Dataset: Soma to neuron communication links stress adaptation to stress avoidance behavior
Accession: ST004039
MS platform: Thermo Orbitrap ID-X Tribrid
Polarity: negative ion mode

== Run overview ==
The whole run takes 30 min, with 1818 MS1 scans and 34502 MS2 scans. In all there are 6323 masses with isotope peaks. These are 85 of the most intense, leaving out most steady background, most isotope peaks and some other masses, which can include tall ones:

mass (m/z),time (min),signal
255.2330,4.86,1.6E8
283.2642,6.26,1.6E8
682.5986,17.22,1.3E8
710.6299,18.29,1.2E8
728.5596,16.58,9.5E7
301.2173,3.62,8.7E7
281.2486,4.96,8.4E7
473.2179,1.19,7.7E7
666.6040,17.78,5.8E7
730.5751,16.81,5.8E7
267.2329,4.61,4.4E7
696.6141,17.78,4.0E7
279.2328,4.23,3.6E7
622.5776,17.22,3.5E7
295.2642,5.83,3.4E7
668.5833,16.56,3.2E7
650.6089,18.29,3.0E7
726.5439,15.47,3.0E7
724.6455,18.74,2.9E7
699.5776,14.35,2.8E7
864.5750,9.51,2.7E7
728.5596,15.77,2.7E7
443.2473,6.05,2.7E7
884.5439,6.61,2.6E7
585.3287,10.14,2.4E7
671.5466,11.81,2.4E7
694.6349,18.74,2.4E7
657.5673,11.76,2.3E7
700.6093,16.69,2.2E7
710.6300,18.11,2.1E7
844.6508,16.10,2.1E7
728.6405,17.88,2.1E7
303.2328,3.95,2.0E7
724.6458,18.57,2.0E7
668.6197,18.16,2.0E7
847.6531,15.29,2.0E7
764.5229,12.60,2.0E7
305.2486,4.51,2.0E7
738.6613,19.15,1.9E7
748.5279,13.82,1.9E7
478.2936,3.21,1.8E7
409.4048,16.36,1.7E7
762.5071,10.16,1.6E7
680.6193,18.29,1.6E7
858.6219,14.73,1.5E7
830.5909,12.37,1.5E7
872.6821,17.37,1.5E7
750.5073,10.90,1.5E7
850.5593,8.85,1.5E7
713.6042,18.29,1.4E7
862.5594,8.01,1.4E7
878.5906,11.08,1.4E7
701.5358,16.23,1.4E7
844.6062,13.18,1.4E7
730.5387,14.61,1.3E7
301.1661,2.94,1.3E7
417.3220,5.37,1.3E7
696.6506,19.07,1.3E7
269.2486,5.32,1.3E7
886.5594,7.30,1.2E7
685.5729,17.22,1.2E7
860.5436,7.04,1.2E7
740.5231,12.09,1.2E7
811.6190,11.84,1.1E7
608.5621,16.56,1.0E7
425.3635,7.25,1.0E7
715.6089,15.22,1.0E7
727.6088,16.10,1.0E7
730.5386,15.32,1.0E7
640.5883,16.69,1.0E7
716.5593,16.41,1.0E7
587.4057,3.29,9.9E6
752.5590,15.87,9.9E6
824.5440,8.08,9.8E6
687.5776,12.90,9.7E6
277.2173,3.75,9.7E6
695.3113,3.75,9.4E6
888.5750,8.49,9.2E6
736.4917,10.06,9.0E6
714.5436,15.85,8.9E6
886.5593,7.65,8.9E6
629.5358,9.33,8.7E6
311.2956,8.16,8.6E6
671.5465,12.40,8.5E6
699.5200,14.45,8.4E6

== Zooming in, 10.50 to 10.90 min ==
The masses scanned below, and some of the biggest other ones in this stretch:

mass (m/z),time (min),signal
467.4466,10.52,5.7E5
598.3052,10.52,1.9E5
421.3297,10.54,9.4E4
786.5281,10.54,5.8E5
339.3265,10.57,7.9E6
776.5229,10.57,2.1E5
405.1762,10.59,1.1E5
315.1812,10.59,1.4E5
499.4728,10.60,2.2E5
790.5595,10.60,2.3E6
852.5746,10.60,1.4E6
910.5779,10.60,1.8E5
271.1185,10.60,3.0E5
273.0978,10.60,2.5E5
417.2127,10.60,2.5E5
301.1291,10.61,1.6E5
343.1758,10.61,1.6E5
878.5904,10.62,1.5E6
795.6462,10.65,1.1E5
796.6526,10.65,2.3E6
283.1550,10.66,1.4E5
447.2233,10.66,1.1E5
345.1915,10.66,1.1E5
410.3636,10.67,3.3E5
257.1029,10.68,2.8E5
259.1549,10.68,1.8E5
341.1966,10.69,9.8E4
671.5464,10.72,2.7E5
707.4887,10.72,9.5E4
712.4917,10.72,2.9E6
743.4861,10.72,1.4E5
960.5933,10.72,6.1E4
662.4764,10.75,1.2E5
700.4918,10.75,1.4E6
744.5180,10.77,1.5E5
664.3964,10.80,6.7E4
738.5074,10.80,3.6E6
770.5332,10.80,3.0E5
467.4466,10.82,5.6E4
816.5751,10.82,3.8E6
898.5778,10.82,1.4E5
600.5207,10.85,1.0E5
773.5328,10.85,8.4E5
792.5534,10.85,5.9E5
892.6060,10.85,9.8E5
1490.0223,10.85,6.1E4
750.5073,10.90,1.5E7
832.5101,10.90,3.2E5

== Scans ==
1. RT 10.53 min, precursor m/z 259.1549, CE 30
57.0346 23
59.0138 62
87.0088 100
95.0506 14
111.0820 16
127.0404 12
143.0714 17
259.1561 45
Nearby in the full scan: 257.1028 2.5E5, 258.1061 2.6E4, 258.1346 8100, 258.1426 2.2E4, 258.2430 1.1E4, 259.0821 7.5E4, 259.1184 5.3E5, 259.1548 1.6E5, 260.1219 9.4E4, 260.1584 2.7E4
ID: Ion formula C13H23O5-; adduct and structure open. Estimated probability 1.00.
Assigned peaks:
  57.0346 C3H5O-
  59.0138 C2H3O2-
  87.0088 C3H3O3- (loss of C10H20O2)
  95.0506 C6H7O- (loss of C7H16O4)
  111.0820 C7H11O- (loss of C6H12O4)
  127.0404 C6H7O3- (loss of C7H16O2)
  143.0714 C7H11O3- (loss of C6H12O2)
  259.1561 C13H23O5- (precursor)

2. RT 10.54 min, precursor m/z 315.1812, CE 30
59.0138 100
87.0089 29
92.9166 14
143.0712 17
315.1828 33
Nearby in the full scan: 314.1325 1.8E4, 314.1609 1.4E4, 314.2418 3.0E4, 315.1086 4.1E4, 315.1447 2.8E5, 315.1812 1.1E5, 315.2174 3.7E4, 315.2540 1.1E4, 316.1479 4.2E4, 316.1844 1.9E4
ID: Ion formula C16H27O6-; adduct and structure open. Estimated probability 0.99.
Assigned peaks:
  59.0138 C2H3O2-
  87.0089 C3H3O3-
  143.0712 C7H11O3- (loss of C9H16O3)
  315.1828 C16H27O6- (precursor)

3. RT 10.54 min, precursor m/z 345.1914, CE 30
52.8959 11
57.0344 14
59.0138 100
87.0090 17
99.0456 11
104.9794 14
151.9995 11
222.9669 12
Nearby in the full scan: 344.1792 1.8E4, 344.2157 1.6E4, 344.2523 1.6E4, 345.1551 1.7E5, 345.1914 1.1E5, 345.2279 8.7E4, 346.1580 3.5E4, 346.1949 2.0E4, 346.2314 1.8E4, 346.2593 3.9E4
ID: Ion formula C17H29O7-; adduct and structure open. Estimated probability 0.98.
Assigned peaks:
  57.0344 C3H5O-
  59.0138 C2H3O2-
  87.0090 C3H3O3-
  99.0456 C5H7O2-

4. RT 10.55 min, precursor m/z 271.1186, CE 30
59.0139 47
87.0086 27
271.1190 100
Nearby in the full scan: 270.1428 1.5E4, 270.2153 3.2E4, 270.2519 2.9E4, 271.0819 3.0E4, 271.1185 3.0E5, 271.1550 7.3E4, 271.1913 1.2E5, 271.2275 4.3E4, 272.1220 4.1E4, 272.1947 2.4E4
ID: Ion formula C13H19O6-; adduct and structure open. Estimated probability 0.98.
Assigned peaks:
  59.0139 C2H3O2-
  87.0086 C3H3O3- (loss of C10H16O3)
  271.1190 C13H19O6- (precursor)

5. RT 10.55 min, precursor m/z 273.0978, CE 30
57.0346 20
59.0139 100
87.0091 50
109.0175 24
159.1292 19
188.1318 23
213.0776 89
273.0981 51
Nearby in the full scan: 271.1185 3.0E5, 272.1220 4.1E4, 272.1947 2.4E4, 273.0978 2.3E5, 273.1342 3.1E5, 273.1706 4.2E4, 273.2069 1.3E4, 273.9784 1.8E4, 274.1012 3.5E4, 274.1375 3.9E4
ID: Ion formula C12H17O7-; adduct and structure open. Estimated probability 0.99.
Assigned peaks:
  57.0346 C3H5O-
  59.0139 C2H3O2-
  87.0091 C3H3O3- (loss of C9H14O4)
  213.0776 C10H13O5- (loss of C2H4O2)
  273.0981 C12H17O7- (precursor)

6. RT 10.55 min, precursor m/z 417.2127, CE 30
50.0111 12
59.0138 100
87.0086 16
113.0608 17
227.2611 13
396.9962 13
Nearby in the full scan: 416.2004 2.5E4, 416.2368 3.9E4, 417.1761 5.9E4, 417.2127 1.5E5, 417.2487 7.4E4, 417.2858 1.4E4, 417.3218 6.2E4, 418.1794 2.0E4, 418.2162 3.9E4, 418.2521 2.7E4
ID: Ion formula C20H33O9-; adduct and structure open. Estimated probability 0.97.
Assigned peaks:
  59.0138 C2H3O2-
  87.0086 C3H3O3-
  113.0608 C6H9O2-

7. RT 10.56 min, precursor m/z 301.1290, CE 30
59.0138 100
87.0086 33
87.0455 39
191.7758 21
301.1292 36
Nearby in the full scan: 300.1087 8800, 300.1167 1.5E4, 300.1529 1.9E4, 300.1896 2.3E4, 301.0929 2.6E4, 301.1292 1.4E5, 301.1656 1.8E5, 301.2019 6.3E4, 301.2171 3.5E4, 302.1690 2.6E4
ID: Ion formula C14H21O7-; adduct and structure open. Estimated probability 0.92.
Assigned peaks:
  59.0138 C2H3O2-
  87.0086 C3H3O3-
  87.0455 C4H7O2-
  301.1292 C14H21O7- (precursor)

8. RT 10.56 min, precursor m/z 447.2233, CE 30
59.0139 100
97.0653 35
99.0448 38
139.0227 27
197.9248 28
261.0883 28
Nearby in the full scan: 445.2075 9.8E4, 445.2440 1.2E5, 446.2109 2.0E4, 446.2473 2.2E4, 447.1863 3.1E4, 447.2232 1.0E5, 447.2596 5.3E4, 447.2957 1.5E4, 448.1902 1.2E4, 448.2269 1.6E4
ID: Ion formula C21H35O10-; adduct and structure open. Estimated probability 0.95.
Assigned peaks:
  59.0139 C2H3O2-
  97.0653 C6H9O-
  99.0448 C5H7O2-

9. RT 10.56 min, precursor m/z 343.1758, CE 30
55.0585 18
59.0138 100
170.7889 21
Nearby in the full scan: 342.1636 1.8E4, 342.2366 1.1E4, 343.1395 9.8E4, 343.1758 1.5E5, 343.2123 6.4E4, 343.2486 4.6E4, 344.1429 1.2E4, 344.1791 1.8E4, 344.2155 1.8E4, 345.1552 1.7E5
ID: Ion formula C17H27O7-; adduct and structure open. Estimated probability 0.91.
Assigned peaks:
  59.0138 C2H3O2-

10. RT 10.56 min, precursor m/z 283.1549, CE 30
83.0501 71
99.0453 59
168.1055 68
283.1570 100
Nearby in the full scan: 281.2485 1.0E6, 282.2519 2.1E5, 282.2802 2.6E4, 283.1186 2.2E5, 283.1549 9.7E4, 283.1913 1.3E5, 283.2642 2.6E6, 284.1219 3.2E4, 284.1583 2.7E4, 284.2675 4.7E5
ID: Ion formula C15H23O5-; adduct and structure open. Estimated probability 0.92.
Assigned peaks:
  83.0501 C5H7O-
  99.0453 C5H7O2- (loss of C10H16O3)
  283.1570 C15H23O5- (precursor)

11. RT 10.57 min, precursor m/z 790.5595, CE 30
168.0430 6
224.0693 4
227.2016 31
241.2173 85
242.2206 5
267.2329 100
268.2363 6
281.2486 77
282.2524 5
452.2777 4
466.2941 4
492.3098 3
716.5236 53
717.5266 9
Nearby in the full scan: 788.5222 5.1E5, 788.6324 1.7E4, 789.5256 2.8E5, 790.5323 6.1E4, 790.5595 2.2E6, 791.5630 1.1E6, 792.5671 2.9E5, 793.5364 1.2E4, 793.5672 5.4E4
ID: [M+CH3COO]- of PC 32:1, C40H78NO8P (rule-based lipid annotation).
Assigned peaks:
  168.0430 C4H11NO4P-
  224.0693 C7H15NO5P-
  227.2016 C14H27O2-
  241.2173 C15H29O2-
  267.2329 C17H31O2-
  281.2486 C18H33O2-
  466.2941 C22H45NO7P-
  716.5236 C39H75NO8P- (loss of C3H6O2)

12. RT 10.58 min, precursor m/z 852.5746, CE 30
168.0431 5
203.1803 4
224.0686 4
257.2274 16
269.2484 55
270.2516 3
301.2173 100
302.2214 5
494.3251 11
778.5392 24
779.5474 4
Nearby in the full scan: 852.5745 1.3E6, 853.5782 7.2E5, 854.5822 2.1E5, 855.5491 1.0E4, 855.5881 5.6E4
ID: Fragments are those of a phosphatidylcholine. Mass fits PC 17:0_20:5, C45H80NO8P, as [M+CH3COO]-.
Assigned peaks:
  168.0431 C4H11NO4P-
  257.2274 C19H29-
  269.2484 C17H33O2-
  301.2173 C20H29O2-
  494.3251 C24H49NO7P-
  778.5392 C44H77NO8P- (loss of C3H6O2)

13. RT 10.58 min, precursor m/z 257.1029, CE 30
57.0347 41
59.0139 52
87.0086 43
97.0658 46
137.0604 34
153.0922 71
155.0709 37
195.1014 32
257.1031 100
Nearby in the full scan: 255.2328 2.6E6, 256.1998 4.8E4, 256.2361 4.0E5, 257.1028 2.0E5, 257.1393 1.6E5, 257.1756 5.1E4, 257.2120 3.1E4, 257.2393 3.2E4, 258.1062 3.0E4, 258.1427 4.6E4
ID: Ion formula C12H17O6-; adduct and structure open. Estimated probability 0.99.
Assigned peaks:
  57.0347 C3H5O-
  59.0139 C2H3O2- (loss of C10H14O4)
  87.0086 C3H3O3- (loss of C9H14O3)
  97.0658 C6H9O- (loss of C6H8O5)
  137.0604 C8H9O2- (loss of C4H8O4)
  153.0922 C9H13O2- (loss of C3H4O4)
  155.0709 C8H11O3- (loss of C4H6O3)
  257.1031 C12H17O6- (precursor)

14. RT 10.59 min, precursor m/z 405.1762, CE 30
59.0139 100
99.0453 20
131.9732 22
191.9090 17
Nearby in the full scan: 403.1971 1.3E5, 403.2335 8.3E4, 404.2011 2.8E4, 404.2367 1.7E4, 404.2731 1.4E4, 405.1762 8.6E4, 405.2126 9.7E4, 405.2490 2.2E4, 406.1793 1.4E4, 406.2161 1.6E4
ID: Ion formula C18H29O10-; adduct and structure open. Estimated probability 0.96.
Assigned peaks:
  59.0139 C2H3O2-
  99.0453 C5H7O2-

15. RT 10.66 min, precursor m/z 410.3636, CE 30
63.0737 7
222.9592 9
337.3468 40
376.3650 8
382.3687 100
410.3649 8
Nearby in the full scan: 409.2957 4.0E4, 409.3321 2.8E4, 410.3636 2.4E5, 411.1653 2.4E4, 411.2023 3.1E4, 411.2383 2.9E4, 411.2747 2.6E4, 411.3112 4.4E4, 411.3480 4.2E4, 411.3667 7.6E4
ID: Ion formula C25H48NO3-; adduct and structure open. Estimated probability 0.96.
Assigned peaks:
  337.3468 C23H45O- (loss of C2H3NO2)
  382.3687 C24H48NO2- (loss of CO)
  410.3649 C25H48NO3- (precursor)

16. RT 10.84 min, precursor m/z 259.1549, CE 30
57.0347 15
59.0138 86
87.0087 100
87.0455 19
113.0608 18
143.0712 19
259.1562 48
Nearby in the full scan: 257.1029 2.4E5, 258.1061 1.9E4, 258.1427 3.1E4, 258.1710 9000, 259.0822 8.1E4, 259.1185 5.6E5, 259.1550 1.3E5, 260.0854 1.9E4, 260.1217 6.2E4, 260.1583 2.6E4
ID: Ion formula C13H23O5-; adduct and structure open. Estimated probability 0.99.
Assigned peaks:
  57.0347 C3H5O-
  59.0138 C2H3O2-
  87.0087 C3H3O3- (loss of C10H20O2)
  87.0455 C4H7O2- (loss of C9H16O3)
  113.0608 C6H9O2- (loss of C7H14O3)
  143.0712 C7H11O3- (loss of C6H12O2)
  259.1562 C13H23O5- (precursor)

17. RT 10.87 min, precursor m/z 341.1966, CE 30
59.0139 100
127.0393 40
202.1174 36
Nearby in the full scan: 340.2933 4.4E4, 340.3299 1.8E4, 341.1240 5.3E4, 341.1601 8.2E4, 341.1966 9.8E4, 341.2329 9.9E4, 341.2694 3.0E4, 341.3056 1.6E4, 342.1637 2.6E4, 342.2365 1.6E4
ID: Ion formula C18H29O6-; adduct and structure open. Estimated probability 0.94.
Assigned peaks:
  59.0139 C2H3O2-
  127.0393 C6H7O3-

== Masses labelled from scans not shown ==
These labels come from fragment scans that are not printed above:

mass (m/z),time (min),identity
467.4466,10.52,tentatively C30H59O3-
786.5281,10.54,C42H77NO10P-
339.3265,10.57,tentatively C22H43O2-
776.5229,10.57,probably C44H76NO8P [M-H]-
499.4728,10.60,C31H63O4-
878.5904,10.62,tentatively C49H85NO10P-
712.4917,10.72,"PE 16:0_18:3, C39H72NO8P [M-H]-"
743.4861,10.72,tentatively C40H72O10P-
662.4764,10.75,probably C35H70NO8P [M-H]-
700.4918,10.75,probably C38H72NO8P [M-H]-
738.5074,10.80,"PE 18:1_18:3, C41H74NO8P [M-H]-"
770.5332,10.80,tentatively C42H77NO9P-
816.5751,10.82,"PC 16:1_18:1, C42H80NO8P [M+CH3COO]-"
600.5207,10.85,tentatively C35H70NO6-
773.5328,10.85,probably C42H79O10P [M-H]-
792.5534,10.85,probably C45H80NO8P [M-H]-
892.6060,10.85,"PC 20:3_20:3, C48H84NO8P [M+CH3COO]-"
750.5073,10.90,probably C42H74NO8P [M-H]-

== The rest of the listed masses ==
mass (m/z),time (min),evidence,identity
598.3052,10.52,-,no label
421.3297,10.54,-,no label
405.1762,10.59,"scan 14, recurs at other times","C18H29O10- (perhaps background, or a peak's tail)"
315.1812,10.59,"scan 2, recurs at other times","C16H27O6- (perhaps background, or a peak's tail)"
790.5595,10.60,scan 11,"PC 32:1, C40H78NO8P [M+CH3COO]-"
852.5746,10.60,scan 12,"PC 17:0_20:5, C45H80NO8P [M+CH3COO]-"
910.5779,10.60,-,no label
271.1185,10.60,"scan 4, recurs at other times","C13H19O6- (perhaps background, or a peak's tail)"
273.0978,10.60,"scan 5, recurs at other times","C12H17O7- (perhaps background, or a peak's tail)"
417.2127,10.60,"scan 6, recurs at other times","C20H33O9- (perhaps background, or a peak's tail)"
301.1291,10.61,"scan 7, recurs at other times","C14H21O7- (perhaps background, or a peak's tail)"
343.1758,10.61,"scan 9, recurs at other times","C17H27O7- (perhaps background, or a peak's tail)"
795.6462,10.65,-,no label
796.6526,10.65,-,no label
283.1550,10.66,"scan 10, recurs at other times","C15H23O5- (perhaps background, or a peak's tail)"
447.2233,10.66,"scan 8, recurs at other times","C21H35O10- (perhaps background, or a peak's tail)"
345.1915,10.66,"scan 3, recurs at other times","C17H29O7- (perhaps background, or a peak's tail)"
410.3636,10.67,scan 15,C25H48NO3-
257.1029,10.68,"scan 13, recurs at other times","C12H17O6- (perhaps background, or a peak's tail)"
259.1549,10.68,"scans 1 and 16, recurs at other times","C13H23O5- (perhaps background, or a peak's tail)"
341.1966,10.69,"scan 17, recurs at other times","C18H29O6- (perhaps background, or a peak's tail)"
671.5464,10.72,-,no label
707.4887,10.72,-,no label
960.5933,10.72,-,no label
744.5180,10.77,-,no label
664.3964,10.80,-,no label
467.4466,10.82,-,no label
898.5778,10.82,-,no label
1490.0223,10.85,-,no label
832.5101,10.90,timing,probably [M-H+CH3COONa]- of the molecule that gives 750.5073 (C42H74NO8P)

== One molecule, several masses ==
- At 10.90 min, 2 masses probably come from one molecule, C42H74NO8P: 750.5073 [M-H]- and 832.5101 [M-H+CH3COONa]-.